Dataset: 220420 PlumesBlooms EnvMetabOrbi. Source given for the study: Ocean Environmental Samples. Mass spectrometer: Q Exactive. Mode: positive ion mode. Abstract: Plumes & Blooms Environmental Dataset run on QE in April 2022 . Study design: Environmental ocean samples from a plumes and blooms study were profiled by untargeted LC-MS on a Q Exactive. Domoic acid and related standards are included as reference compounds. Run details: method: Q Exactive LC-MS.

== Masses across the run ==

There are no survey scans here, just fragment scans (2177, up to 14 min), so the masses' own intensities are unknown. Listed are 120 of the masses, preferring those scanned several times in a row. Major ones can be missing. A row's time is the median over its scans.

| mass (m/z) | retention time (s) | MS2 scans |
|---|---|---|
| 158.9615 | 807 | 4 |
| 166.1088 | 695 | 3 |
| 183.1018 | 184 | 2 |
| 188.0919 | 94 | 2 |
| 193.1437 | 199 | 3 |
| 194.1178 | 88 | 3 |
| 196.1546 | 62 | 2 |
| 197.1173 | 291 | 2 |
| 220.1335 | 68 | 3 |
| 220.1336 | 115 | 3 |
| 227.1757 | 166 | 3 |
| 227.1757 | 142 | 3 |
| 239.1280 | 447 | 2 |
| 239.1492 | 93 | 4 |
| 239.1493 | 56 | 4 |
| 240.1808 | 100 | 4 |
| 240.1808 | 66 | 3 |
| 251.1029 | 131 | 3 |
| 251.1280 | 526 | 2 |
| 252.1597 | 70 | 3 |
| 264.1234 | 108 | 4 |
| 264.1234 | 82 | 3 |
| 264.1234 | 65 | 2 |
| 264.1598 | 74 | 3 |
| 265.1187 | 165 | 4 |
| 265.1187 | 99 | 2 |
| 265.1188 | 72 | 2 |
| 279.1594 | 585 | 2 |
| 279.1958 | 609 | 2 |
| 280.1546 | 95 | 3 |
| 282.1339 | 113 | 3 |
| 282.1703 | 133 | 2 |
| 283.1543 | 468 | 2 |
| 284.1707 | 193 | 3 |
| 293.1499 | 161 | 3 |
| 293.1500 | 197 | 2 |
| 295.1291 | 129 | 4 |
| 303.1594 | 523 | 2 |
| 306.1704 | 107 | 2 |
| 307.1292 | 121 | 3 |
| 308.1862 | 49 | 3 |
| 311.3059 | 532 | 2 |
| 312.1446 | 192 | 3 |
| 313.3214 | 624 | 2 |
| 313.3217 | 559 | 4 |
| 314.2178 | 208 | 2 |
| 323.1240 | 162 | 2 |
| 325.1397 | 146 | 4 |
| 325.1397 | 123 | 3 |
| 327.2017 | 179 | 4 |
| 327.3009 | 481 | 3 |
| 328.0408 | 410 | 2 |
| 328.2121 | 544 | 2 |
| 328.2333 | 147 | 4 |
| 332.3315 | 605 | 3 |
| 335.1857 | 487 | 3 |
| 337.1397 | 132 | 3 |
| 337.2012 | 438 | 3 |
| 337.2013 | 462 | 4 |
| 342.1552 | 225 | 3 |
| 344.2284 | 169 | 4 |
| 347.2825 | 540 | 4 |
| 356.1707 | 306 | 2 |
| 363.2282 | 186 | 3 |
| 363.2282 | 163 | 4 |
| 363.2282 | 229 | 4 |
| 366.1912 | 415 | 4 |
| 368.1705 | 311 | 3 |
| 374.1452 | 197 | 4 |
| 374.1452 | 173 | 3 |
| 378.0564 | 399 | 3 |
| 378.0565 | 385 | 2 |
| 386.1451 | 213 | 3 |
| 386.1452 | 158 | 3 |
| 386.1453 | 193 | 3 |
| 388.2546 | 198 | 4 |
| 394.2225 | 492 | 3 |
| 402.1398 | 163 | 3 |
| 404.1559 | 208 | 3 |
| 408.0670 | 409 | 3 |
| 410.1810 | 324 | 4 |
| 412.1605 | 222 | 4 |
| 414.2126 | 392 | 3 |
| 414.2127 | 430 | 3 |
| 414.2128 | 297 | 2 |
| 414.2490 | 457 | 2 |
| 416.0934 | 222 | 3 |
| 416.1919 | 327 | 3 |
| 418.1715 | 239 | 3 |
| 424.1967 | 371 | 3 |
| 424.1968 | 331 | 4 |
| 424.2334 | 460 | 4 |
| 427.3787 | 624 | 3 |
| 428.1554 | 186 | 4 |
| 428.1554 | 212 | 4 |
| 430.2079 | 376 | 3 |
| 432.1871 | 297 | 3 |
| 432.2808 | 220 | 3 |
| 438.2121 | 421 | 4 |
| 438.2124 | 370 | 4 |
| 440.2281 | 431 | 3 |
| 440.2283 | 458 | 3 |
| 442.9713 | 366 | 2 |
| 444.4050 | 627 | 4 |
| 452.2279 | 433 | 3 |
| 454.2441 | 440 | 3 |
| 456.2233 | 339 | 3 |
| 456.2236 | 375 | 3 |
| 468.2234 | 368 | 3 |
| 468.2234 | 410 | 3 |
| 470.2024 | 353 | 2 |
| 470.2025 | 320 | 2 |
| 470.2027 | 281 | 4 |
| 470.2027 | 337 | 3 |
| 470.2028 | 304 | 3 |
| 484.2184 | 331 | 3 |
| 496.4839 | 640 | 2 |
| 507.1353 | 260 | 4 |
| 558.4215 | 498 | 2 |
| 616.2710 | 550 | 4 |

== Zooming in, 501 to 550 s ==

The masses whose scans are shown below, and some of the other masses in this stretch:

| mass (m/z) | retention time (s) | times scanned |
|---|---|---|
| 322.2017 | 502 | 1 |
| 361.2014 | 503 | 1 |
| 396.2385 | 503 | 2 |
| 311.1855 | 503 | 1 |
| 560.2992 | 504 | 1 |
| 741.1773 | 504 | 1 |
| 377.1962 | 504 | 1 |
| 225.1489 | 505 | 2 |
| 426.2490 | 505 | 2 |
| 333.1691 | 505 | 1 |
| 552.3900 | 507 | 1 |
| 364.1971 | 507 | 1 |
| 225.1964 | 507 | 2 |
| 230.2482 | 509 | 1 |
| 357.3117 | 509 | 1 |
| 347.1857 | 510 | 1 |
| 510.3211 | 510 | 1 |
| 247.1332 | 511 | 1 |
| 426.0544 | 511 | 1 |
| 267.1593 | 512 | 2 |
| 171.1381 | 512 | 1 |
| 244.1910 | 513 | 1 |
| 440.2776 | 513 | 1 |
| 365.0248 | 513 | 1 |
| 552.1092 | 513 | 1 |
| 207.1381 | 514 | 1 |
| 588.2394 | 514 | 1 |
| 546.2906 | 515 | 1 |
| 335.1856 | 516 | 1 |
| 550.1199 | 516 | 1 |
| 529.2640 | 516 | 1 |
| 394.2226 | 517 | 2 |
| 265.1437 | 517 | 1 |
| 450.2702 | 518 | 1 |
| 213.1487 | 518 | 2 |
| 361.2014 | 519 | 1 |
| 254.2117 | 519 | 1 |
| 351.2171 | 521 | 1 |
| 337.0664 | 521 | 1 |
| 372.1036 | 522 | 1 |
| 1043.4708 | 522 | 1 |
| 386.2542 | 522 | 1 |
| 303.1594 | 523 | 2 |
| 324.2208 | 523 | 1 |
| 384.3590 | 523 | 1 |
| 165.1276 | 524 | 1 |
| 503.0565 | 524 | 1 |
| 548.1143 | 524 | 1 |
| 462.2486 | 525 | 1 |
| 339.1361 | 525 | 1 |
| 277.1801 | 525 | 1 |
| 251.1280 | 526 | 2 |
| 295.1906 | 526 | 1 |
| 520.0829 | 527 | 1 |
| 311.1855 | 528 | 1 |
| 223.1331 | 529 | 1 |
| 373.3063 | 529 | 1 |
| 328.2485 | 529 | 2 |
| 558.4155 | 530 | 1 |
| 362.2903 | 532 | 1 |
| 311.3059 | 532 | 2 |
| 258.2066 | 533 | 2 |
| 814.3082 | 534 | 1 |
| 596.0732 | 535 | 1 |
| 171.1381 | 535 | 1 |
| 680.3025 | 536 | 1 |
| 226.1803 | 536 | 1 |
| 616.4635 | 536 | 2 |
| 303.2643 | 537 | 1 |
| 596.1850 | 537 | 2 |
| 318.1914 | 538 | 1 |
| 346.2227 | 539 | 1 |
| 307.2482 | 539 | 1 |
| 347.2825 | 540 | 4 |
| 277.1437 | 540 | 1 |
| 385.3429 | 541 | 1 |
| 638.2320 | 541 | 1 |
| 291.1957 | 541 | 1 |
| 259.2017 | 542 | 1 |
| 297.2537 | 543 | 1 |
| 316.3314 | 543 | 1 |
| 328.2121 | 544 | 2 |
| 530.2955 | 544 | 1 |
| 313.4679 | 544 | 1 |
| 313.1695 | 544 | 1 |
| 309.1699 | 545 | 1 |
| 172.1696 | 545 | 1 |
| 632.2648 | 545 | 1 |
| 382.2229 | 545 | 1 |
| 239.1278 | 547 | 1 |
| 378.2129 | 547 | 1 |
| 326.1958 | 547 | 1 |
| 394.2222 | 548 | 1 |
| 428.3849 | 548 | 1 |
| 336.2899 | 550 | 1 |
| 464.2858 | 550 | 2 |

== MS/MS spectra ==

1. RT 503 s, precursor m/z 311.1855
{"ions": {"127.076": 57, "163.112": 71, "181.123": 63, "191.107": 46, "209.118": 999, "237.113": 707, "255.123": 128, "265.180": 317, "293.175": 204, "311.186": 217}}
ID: Ion formula C17H27O5+; adduct and structure open.
Peaks: 127.076 = C7H11O2+; 163.112 = C11H15O+; 181.123 = C11H17O2+; 191.107 = C12H15O2+; 209.118 = C12H17O3+; 237.113 = C13H17O4+ loss of C4H10O; 255.123 = C13H19O5+ loss of C4H8; 265.180 = C16H25O3+ loss of CH2O2; 293.175 = C17H25O4+ loss of H2O; 311.186 = C17H27O5+ (precursor)

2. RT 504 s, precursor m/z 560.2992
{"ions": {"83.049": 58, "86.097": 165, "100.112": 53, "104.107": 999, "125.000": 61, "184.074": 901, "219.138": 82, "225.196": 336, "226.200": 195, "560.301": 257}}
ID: Best ion formula, uncertain: C27H47NO9P+. This spectrum alone may not be enough to confirm it.
Peaks: 83.049 = C5H7O+; 86.097 = C5H12N+; 100.112 = C6H14N+; 104.107 = C5H14NO+; 125.000 = C2H6O4P+; 184.074 = C5H15NO4P+; 219.138 = C14H19O2+; 560.301 = C27H47NO9P+ (precursor)

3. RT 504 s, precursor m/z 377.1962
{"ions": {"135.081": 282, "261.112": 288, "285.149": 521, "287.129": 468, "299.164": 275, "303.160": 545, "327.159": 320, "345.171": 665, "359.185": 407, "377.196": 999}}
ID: Ion formula C21H29O6+; adduct and structure open.
Peaks: 135.081 = C9H11O+; 261.112 = C15H17O4+; 285.149 = C18H21O3+ loss of C3H8O3; 299.164 = C19H23O3+ loss of C2H6O3; 303.160 = C18H23O4+ loss of C3H6O2; 327.159 = C20H23O4+; 345.171 = C20H25O5+ loss of CH4O; 359.185 = C21H27O5+ loss of H2O; 377.196 = C21H29O6+ (precursor)

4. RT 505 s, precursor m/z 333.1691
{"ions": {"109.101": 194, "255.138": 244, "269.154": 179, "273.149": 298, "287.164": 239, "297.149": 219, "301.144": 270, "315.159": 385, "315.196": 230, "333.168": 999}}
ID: Ion formula C19H25O5+; adduct and structure open.
Peaks: 109.101 = C8H13+; 255.138 = C17H19O2+ loss of C2H6O3; 269.154 = C18H21O2+ loss of CH2O2 + H2O; 273.149 = C17H21O3+ loss of C2H4O2; 287.164 = C18H23O3+ loss of CH2O2; 297.149 = C19H21O3+ loss of 2 H2O; 301.144 = C18H21O4+ loss of CH4O; 315.159 = C19H23O4+ loss of H2O; 333.168 = C19H25O5+ (precursor)

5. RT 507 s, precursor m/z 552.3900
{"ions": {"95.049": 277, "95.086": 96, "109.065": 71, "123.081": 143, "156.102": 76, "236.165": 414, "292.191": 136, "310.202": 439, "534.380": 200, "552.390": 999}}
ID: Ion formula C31H54NO7+; adduct and structure open.
Peaks: 95.049 = C6H7O+; 95.086 = C7H11+; 109.065 = C7H9O+; 123.081 = C8H11O+; 156.102 = C8H14NO2+; 236.165 = C14H22NO2+; 292.191 = C17H26NO3+; 310.202 = C17H28NO4+; 534.380 = C31H52NO6+ loss of H2O; 552.390 = C31H54NO7+ (precursor)

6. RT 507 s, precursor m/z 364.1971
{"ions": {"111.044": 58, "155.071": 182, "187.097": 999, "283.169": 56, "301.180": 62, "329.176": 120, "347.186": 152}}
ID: C16H30NO8+; most likely C16H26O8 as [M+NH4]+. No structure assigned.
Ranked candidates for C16H26O8 [M+NH4]+: COC(=O)CCCCC(=O)OCCOC(=O)CCCCC(=O)OC (in silico) (0.13); COC(=O)CCCCC(=O)COCOC(=O)CCCCC(=O)OC (0.05); not listed (0.82)
Peaks: 111.044 = C6H7O2+; 155.071 = C8H11O3+; 187.097 = C9H15O4+

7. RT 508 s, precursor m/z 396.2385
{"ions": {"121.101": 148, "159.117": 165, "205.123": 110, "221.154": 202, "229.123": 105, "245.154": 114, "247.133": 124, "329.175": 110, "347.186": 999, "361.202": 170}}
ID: C21H34NO6+; most likely C21H30O6 as [M+NH4]+. No structure assigned.
Peaks: 121.101 = C9H13+; 159.117 = C12H15+; 205.123 = C13H17O2+; 221.154 = C14H21O2+; 245.154 = C16H21O2+; 247.133 = C15H19O3+; 329.175 = C20H25O4+; 347.186 = C20H27O5+; 361.202 = C21H29O5+ loss of H2O + NH3

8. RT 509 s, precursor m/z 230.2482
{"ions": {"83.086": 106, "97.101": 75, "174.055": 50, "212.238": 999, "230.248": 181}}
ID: C14H32NO+; most likely C14H31NO as [M+H]+. No structure assigned.
Peaks: 83.086 = C6H11+; 97.101 = C7H13+; 212.238 = C14H30N+ loss of H2O; 230.248 = C14H32NO+ (precursor)

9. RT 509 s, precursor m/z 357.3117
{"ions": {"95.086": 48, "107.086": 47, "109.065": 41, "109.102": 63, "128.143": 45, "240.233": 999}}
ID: Formula C20H40N2O3 ([M+H]+), rings plus double bonds: 2. No structure assigned.
Peaks: 95.086 = C7H11+; 107.086 = C8H11+; 109.065 = C7H9O+; 109.102 = C8H13+; 128.143 = C8H18N+; 240.233 = C15H30NO+

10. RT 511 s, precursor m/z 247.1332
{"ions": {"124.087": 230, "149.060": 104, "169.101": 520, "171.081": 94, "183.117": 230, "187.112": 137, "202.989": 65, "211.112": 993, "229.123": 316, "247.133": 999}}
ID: Ion formula C15H19O3+; adduct and structure open.
Peaks: 149.060 = C9H9O2+ loss of C6H10O; 169.101 = C13H13+ loss of C2H6O3; 171.081 = C12H11O+ loss of C3H8O2; 183.117 = C14H15+ loss of CH2O2 + H2O; 187.112 = C13H15O+ loss of C2H4O2; 211.112 = C15H15O+ loss of 2 H2O; 229.123 = C15H17O2+ loss of H2O; 247.133 = C15H19O3+ (precursor)

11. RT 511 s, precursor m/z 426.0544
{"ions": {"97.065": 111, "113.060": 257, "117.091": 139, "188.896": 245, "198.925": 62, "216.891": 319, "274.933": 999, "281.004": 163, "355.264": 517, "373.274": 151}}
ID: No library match. No confident formula. Fragments with one fitting formula: 117.091 C6H13O2+, 113.060 C6H9O2+, 97.065 C6H9O+.

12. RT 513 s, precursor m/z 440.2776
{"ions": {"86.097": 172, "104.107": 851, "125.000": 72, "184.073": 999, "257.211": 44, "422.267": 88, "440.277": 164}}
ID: lysophosphatidylcholine; LPC 12:0; C20H42NO7P; [M+H]+.
Peaks: 86.097 = C5H12N+; 104.107 = C5H14NO+; 125.000 = C2H6O4P+; 184.073 = C5H15NO4P+; 257.211 = C15H29O3+; 422.267 = C20H41NO6P+ loss of H2O; 440.277 = C20H43NO7P+ (precursor)

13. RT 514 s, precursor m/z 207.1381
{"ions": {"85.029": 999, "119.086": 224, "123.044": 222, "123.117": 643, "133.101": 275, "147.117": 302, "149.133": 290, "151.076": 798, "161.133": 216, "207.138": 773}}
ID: Ion formula C13H19O2+; adduct and structure open.
Peaks: 85.029 = C4H5O2+; 119.086 = C9H11+ loss of C4H8O2; 123.044 = C7H7O2+ loss of C6H12; 123.117 = C9H15+ loss of C4H4O2; 133.101 = C10H13+ loss of C3H6O2; 147.117 = C11H15+ loss of C2H4O2; 149.133 = C11H17+ loss of C2H2O2; 151.076 = C9H11O2+ loss of C4H8; 161.133 = C12H17+ loss of CH2O2; 207.138 = C13H19O2+ (precursor)

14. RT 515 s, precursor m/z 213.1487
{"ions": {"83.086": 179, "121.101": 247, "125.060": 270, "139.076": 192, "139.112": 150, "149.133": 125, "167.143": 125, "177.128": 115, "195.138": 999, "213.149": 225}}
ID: C12H21O3+; most likely C12H20O3 as [M+H]+. No structure assigned.
Peaks: 83.086 = C6H11+; 121.101 = C9H13+ loss of C3H8O3; 125.060 = C7H9O2+ loss of C5H12O; 139.076 = C8H11O2+ loss of C4H10O; 139.112 = C9H15O+ loss of C3H6O2; 149.133 = C11H17+ loss of CH2O2 + H2O; 167.143 = C11H19O+ loss of CH2O2; 177.128 = C12H17O+ loss of 2 H2O; 195.138 = C12H19O2+ loss of H2O; 213.149 = C12H21O3+ (precursor)

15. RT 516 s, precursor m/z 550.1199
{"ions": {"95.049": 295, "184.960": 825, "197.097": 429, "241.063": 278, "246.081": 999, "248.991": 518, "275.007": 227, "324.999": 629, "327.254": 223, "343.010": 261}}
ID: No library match. Formula candidates: C16H30N3O14P2+ 0.34. Fragments with one fitting formula: 95.049 C6H7O+.

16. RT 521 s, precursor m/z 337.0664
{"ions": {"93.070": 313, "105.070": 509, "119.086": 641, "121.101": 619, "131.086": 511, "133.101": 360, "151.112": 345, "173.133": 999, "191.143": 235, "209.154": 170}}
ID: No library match. No confident formula. Fragments with one fitting formula: 133.101 C10H13+, 131.086 C10H11+, 121.101 C9H13+, 119.086 C9H11+, 105.070 C8H9+, 93.070 C7H9+.

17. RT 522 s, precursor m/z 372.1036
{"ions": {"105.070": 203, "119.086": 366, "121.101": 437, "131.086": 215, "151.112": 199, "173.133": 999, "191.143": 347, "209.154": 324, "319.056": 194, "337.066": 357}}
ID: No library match. No confident formula. Losses from the precursor: H2O + NH3 to 337.066. Fragments with one fitting formula: 151.112 C10H15O+, 131.086 C10H11+, 121.101 C9H13+, 119.086 C9H11+, 105.070 C8H9+.

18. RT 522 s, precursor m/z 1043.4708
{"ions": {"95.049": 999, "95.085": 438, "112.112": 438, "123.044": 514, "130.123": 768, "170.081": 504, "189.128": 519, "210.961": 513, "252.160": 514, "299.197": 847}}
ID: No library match. No confident formula. Fragments with one fitting formula: 130.123 C7H16NO+, 123.044 C7H7O2+, 112.112 C7H14N+, 95.085 C7H11+, 95.049 C6H7O+.

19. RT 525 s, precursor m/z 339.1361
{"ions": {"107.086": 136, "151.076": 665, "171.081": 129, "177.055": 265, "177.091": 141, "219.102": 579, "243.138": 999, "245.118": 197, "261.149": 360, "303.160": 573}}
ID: Best ion formula, uncertain: C18H24ClO4+. This ion alone may not settle the call.
Peaks: 107.086 = C8H11+; 151.076 = C9H11O2+; 171.081 = C12H11O+; 177.055 = C10H9O3+; 177.091 = C11H13O2+; 219.102 = C13H15O3+; 243.138 = C16H19O2+ loss of C2H5ClO2; 245.118 = C15H17O3+ loss of C3H7ClO; 261.149 = C16H21O3+ loss of C2H3ClO; 303.160 = C18H23O4+ loss of HCl

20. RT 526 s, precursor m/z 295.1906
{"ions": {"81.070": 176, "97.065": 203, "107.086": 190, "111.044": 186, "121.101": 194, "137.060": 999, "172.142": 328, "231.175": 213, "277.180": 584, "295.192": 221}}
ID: C17H27O4+; most likely C17H26O4 as [M+H]+. No structure assigned.
Peaks: 81.070 = C6H9+; 97.065 = C6H9O+; 107.086 = C8H11+; 111.044 = C6H7O2+; 121.101 = C9H13+; 137.060 = C8H9O2+; 231.175 = C16H23O+ loss of CH2O2 + H2O; 277.180 = C17H25O3+ loss of H2O; 295.192 = C17H27O4+ (precursor)

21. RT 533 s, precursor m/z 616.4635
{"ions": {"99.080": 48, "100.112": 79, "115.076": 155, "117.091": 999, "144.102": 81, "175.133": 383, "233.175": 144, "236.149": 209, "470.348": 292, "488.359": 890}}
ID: Best ion formula, uncertain: C30H66NO11+.
Peaks: 99.080 = C6H11O+; 115.076 = C6H11O2+; 117.091 = C6H13O2+; 175.133 = C9H19O3+; 233.175 = C12H25O4+; 236.149 = C10H22NO5+

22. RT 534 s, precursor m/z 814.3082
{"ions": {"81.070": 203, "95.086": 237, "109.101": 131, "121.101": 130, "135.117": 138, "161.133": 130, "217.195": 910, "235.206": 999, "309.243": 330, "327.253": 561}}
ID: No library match. No confident formula. Fragments with one fitting formula: 161.133 C12H17+, 135.117 C10H15+, 121.101 C9H13+, 109.101 C8H13+, 95.086 C7H11+, 81.070 C6H9+.

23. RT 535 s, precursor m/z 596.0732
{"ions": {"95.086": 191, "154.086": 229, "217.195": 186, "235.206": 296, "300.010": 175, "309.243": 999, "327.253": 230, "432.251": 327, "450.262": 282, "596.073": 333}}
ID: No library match. No confident formula. Fragments with one fitting formula: 154.086 C8H12NO2+, 95.086 C7H11+.

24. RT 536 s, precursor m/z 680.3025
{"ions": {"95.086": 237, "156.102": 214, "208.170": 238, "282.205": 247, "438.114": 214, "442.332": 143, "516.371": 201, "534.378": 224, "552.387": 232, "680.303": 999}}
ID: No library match. No confident formula. Fragments with one fitting formula: 156.102 C8H14NO2+, 95.086 C7H11+.

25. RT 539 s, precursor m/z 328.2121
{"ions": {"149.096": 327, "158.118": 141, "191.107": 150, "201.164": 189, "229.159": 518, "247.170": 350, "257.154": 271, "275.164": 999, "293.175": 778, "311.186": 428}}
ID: Ion formula C17H30NO5+; adduct and structure open.
Peaks: 149.096 = C10H13O+; 158.118 = C8H16NO2+; 201.164 = C15H21+; 229.159 = C16H21O+; 247.170 = C16H23O2+; 257.154 = C17H21O2+; 275.164 = C17H23O3+ loss of 2 H2O + NH3; 293.175 = C17H25O4+ loss of H2O + NH3; 311.186 = C17H27O5+ loss of NH3

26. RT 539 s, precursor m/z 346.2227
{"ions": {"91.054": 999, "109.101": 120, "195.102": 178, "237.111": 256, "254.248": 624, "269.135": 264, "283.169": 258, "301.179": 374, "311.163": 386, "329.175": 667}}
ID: Best ion formula, uncertain: C17H32NO6+.

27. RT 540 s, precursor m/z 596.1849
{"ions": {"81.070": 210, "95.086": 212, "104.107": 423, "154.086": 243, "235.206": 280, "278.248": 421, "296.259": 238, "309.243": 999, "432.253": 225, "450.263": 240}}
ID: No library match. No confident formula. Fragments with one fitting formula: 154.086 C8H12NO2+, 104.107 C5H14NO+, 95.086 C7H11+, 81.070 C6H9+.

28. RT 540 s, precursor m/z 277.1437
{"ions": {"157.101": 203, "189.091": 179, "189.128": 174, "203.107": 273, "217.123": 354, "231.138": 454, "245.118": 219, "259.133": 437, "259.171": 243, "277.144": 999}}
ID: Ion formula C16H21O4+; adduct and structure open.
Peaks: 157.101 = C12H13+; 189.091 = C12H13O2+ loss of C4H8O2; 189.128 = C13H17O+ loss of C3H4O3; 203.107 = C13H15O2+ loss of C3H6O2; 217.123 = C14H17O2+ loss of C2H4O2; 231.138 = C15H19O2+ loss of CH2O2; 245.118 = C15H17O3+ loss of CH4O; 259.133 = C16H19O3+ loss of H2O; 277.144 = C16H21O4+ (precursor)

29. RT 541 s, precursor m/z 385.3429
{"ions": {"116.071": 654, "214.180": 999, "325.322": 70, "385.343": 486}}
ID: C22H45N2O3+; most likely C22H44N2O3 as [M+H]+. No structure assigned. Class: Organonitrogen compounds.
Peaks: 116.071 = C5H10NO2+; 214.180 = C12H24NO2+; 325.322 = C20H41N2O+ loss of C2H4O2; 385.343 = C22H45N2O3+ (precursor)

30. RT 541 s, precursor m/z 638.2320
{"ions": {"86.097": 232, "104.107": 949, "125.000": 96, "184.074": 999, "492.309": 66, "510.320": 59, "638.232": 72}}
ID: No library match. No confident formula. Fragments with one fitting formula: 104.107 C5H14NO+, 86.097 C5H12N+.

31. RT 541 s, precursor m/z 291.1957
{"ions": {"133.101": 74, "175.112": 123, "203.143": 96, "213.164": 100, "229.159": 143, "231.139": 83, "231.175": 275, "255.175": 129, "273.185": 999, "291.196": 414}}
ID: C18H27O3+; most likely C18H26O3 as [M+H]+. No structure assigned.
Peaks: 133.101 = C10H13+; 175.112 = C12H15O+; 203.143 = C14H19O+ loss of C4H8O2; 213.164 = C16H21+ loss of C2H6O3; 229.159 = C16H21O+ loss of C2H6O2; 231.175 = C16H23O+ loss of C2H4O2; 255.175 = C18H23O+ loss of 2 H2O; 273.185 = C18H25O2+ loss of H2O; 291.196 = C18H27O3+ (precursor)

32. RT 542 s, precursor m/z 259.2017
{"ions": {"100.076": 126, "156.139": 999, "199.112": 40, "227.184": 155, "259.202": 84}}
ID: C13H27N2O3+; most likely C13H26N2O3 as [M+H]+. No structure assigned. Class: Carboxylic acids and derivatives.
Ranked candidates for C13H26N2O3 [M+H]+: 4-(dibutylcarbamoylamino)butanoic acid, CCCCN(CCCC)C(=O)NCCCC(=O)O (0.10); not listed (0.90)
Peaks: 100.076 = C5H10NO+; 156.139 = C9H18NO+; 259.202 = C13H27N2O3+ (precursor)

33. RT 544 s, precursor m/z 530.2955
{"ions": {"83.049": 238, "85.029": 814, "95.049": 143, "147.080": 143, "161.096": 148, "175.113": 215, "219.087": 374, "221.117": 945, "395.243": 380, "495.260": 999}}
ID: C26H44NO10+; most likely C26H40O10 as [M+NH4]+. No structure assigned.
Peaks: 83.049 = C5H7O+; 85.029 = C4H5O2+; 95.049 = C6H7O+; 147.080 = C10H11O+; 161.096 = C11H13O+; 175.113 = C12H15O+; 219.087 = C9H15O6+; 221.117 = C13H17O3+; 395.243 = C22H35O6+; 495.260 = C26H39O9+ loss of H2O + NH3

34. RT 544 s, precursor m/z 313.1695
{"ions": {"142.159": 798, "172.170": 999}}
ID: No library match. Formula candidates: C14H25N4O2S+ 0.74. If right, neutral C14H24N4O2S, [M+H]+. Under C14H25N4O2S+: fragments: 172.170 C10H22NO+, 142.159 C9H20N+.

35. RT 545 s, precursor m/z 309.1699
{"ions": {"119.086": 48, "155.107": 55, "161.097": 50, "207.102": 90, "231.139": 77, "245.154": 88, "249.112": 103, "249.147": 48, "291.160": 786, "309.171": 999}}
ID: Ion formula C17H25O5+; adduct and structure open.
Peaks: 119.086 = C9H11+; 155.107 = C9H15O2+; 161.097 = C11H13O+; 207.102 = C12H15O3+; 231.139 = C15H19O2+ loss of C2H6O3; 245.154 = C16H21O2+ loss of CH2O2 + H2O; 249.112 = C14H17O4+ loss of C3H8O; 291.160 = C17H23O4+ loss of H2O; 309.171 = C17H25O5+ (precursor)

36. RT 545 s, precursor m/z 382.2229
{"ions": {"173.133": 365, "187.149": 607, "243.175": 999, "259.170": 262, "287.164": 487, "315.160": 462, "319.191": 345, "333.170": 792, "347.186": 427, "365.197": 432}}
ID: C20H32NO6+; most likely C20H28O6 as [M+NH4]+. No structure assigned.
Peaks: 173.133 = C13H17+; 187.149 = C14H19+; 243.175 = C17H23O+; 259.170 = C17H23O2+; 287.164 = C18H23O3+; 315.160 = C19H23O4+; 319.191 = C19H27O4+ loss of CH5NO2; 333.170 = C19H25O5+; 347.186 = C20H27O5+ loss of H2O + NH3; 365.197 = C20H29O6+ loss of NH3

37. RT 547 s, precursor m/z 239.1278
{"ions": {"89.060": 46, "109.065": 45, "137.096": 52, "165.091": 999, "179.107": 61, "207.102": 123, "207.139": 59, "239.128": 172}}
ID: C13H19O4+; most likely C13H18O4 as [M+H]+. No structure assigned.
Peaks: 89.060 = C4H9O2+; 109.065 = C7H9O+; 137.096 = C9H13O+; 165.091 = C10H13O2+ loss of C3H6O2; 179.107 = C11H15O2+ loss of C2H4O2; 207.102 = C12H15O3+ loss of CH4O; 239.128 = C13H19O4+ (precursor)

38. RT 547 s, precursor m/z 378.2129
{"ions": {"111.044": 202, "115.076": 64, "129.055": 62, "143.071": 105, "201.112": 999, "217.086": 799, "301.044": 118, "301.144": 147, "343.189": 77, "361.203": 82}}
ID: C17H32NO8+; most likely C17H28O8 as [M+NH4]+. No structure assigned.
Peaks: 111.044 = C6H7O2+; 115.076 = C6H11O2+; 129.055 = C6H9O3+; 143.071 = C7H11O3+; 201.112 = C10H17O4+

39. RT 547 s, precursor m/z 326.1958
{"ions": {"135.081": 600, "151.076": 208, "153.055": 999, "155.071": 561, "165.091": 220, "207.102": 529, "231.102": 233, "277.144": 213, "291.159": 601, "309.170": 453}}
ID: C17H28NO5+; most likely C17H24O5 as [M+NH4]+. No structure assigned.
Peaks: 135.081 = C9H11O+; 151.076 = C9H11O2+; 153.055 = C8H9O3+; 155.071 = C8H11O3+; 165.091 = C10H13O2+; 207.102 = C12H15O3+; 231.102 = C14H15O3+; 277.144 = C16H21O4+; 291.159 = C17H23O4+ loss of H2O + NH3; 309.170 = C17H25O5+ loss of NH3

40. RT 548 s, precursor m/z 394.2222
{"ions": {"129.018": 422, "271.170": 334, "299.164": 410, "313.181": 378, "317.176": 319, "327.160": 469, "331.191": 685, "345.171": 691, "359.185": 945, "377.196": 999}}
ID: C21H32NO6+; most likely C21H28O6 as [M+NH4]+. No structure assigned.
Peaks: 129.018 = C5H5O4+; 271.170 = C18H23O2+; 299.164 = C19H23O3+; 313.181 = C20H25O3+; 317.176 = C19H25O4+ loss of C2H7NO2; 327.160 = C20H23O4+; 331.191 = C20H27O4+ loss of CH5NO2; 345.171 = C20H25O5+; 359.185 = C21H27O5+ loss of H2O + NH3; 377.196 = C21H29O6+ loss of NH3

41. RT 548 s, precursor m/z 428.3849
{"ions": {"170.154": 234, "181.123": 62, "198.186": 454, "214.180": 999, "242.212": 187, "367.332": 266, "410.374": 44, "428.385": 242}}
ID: C24H50N3O3+; most likely C24H49N3O3 as [M+H]+. No structure assigned.
Peaks: 170.154 = C10H20NO+; 181.123 = C11H17O2+; 198.186 = C12H24NO+; 214.180 = C12H24NO2+; 242.212 = C14H28NO2+; 367.332 = C22H43N2O2+ loss of C2H7NO; 410.374 = C24H48N3O2+ loss of H2O; 428.385 = C24H50N3O3+ (precursor)

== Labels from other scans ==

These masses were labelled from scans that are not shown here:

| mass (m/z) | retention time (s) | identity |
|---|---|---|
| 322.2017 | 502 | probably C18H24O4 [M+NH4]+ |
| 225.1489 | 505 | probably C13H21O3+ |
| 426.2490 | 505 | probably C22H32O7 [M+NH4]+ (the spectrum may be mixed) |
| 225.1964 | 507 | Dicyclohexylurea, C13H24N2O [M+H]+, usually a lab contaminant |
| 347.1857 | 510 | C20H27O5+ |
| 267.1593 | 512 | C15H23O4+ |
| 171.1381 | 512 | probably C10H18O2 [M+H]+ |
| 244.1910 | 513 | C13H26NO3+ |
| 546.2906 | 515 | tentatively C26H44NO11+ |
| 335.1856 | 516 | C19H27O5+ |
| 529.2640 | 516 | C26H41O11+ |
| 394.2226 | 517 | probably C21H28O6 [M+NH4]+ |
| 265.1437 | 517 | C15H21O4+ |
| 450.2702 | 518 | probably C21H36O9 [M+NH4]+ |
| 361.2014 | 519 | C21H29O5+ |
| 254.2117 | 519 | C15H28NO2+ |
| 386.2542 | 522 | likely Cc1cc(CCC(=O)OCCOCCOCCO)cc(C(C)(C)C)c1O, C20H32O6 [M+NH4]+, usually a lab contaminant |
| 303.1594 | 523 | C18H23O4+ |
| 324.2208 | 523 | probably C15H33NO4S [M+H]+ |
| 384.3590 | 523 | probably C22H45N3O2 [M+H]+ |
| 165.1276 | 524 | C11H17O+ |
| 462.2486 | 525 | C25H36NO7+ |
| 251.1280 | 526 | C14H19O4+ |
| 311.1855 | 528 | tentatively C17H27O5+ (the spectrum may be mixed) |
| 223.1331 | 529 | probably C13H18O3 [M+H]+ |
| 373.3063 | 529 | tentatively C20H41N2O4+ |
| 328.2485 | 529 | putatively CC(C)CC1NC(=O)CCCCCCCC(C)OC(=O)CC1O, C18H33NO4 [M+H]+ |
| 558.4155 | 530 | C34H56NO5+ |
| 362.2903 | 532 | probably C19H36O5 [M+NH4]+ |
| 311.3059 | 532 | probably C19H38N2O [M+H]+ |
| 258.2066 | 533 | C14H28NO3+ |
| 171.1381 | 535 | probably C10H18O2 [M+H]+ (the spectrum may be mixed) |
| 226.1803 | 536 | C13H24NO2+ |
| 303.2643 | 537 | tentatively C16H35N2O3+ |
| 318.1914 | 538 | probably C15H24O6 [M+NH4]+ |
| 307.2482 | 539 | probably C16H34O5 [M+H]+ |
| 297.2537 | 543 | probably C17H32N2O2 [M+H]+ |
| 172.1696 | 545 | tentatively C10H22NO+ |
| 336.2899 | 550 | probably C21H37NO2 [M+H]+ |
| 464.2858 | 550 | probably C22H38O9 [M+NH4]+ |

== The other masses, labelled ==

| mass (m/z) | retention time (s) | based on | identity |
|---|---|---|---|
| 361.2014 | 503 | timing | probably [M+H-H2O]+ of the molecule that gives 396.2385 (C21H30O6) |
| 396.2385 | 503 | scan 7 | probably C21H30O6 [M+NH4]+ |
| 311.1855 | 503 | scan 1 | C17H27O5+ |
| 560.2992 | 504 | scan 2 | tentatively C27H47NO9P+ |
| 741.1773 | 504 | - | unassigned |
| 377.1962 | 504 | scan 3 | C21H29O6+ |
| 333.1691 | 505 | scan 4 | C19H25O5+ |
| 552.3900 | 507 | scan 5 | C31H54NO7+ |
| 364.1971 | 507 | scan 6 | probably C16H26O8 [M+NH4]+ |
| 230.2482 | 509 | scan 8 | probably C14H31NO [M+H]+ |
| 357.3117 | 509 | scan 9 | probably C20H40N2O3 [M+H]+ |
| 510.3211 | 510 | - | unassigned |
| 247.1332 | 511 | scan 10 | C15H19O3+ |
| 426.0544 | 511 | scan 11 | unassigned |
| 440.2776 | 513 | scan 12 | LPC 12:0, C20H42NO7P [M+H]+ |
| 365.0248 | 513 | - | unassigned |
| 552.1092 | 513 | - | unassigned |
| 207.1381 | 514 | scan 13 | C13H19O2+ |
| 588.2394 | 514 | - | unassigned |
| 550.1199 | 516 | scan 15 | unassigned |
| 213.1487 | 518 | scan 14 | probably C12H20O3 [M+H]+ |
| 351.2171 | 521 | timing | probably [M+H-H2O]+ of the molecule that gives 386.2542 (likely Cc1cc(CCC(=O)OCCOCCOCCO)cc(C(C)(C)C)c1O), usually a lab contaminant |
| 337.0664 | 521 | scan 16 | unassigned |
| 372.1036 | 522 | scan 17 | unassigned |
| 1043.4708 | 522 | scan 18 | unassigned |
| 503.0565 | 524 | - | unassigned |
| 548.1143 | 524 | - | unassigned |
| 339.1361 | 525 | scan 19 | tentatively C18H24ClO4+ |
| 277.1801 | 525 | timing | probably [M+H-H2O]+ of the molecule that gives 295.1906 (C17H26O4) |
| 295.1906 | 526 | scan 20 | probably C17H26O4 [M+H]+ |
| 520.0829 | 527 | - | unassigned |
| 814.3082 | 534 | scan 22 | unassigned |
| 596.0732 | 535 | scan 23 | unassigned |
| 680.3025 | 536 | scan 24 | unassigned |
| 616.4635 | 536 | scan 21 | tentatively C30H66NO11+ |
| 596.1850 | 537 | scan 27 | unassigned |
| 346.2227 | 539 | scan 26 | tentatively C17H32NO6+ |
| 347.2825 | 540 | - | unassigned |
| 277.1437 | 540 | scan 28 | C16H21O4+ |
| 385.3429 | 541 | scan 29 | probably C22H44N2O3 [M+H]+ |
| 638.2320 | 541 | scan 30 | unassigned |
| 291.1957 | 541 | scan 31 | probably C18H26O3 [M+H]+ |
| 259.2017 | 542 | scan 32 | probably C13H26N2O3 [M+H]+ |
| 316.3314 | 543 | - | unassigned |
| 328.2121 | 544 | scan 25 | C17H30NO5+ |
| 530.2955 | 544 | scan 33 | probably C26H40O10 [M+NH4]+ |
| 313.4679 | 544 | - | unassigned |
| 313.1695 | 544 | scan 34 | unassigned |
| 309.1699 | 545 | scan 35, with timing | probably [M+H]+ of the molecule that gives 326.1958 (C17H24O5) |
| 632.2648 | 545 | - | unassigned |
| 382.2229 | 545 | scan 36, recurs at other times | probably C20H28O6 [M+NH4]+ (perhaps background, or a peak's tail) |
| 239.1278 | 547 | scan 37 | probably C13H18O4 [M+H]+ |
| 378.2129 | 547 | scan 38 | probably C17H28O8 [M+NH4]+ |
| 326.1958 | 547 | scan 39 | probably C17H24O5 [M+NH4]+ |
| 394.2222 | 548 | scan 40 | probably C21H28O6 [M+NH4]+ |
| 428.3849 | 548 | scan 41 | probably C24H49N3O3 [M+H]+ |

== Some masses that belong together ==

- At 503 s, 2 masses probably come from one molecule, C21H30O6: 396.2385 [M+NH4]+ and 361.2014 [M+H-H2O]+.
- At 522 s, 2 masses probably come from one molecule, likely Cc1cc(CCC(=O)OCCOCCOCCO)cc(C(C)(C)C)c1O (C20H32O6), usually a lab contaminant: 386.2542 [M+NH4]+ and 351.2171 [M+H-H2O]+.
- At 526 s, 2 masses probably come from one molecule, C17H26O4: 295.1906 [M+H]+ and 277.1801 [M+H-H2O]+.
- At 547 s, 2 masses probably come from one molecule, C17H24O5: 326.1958 [M+NH4]+ and 309.1699 [M+H]+.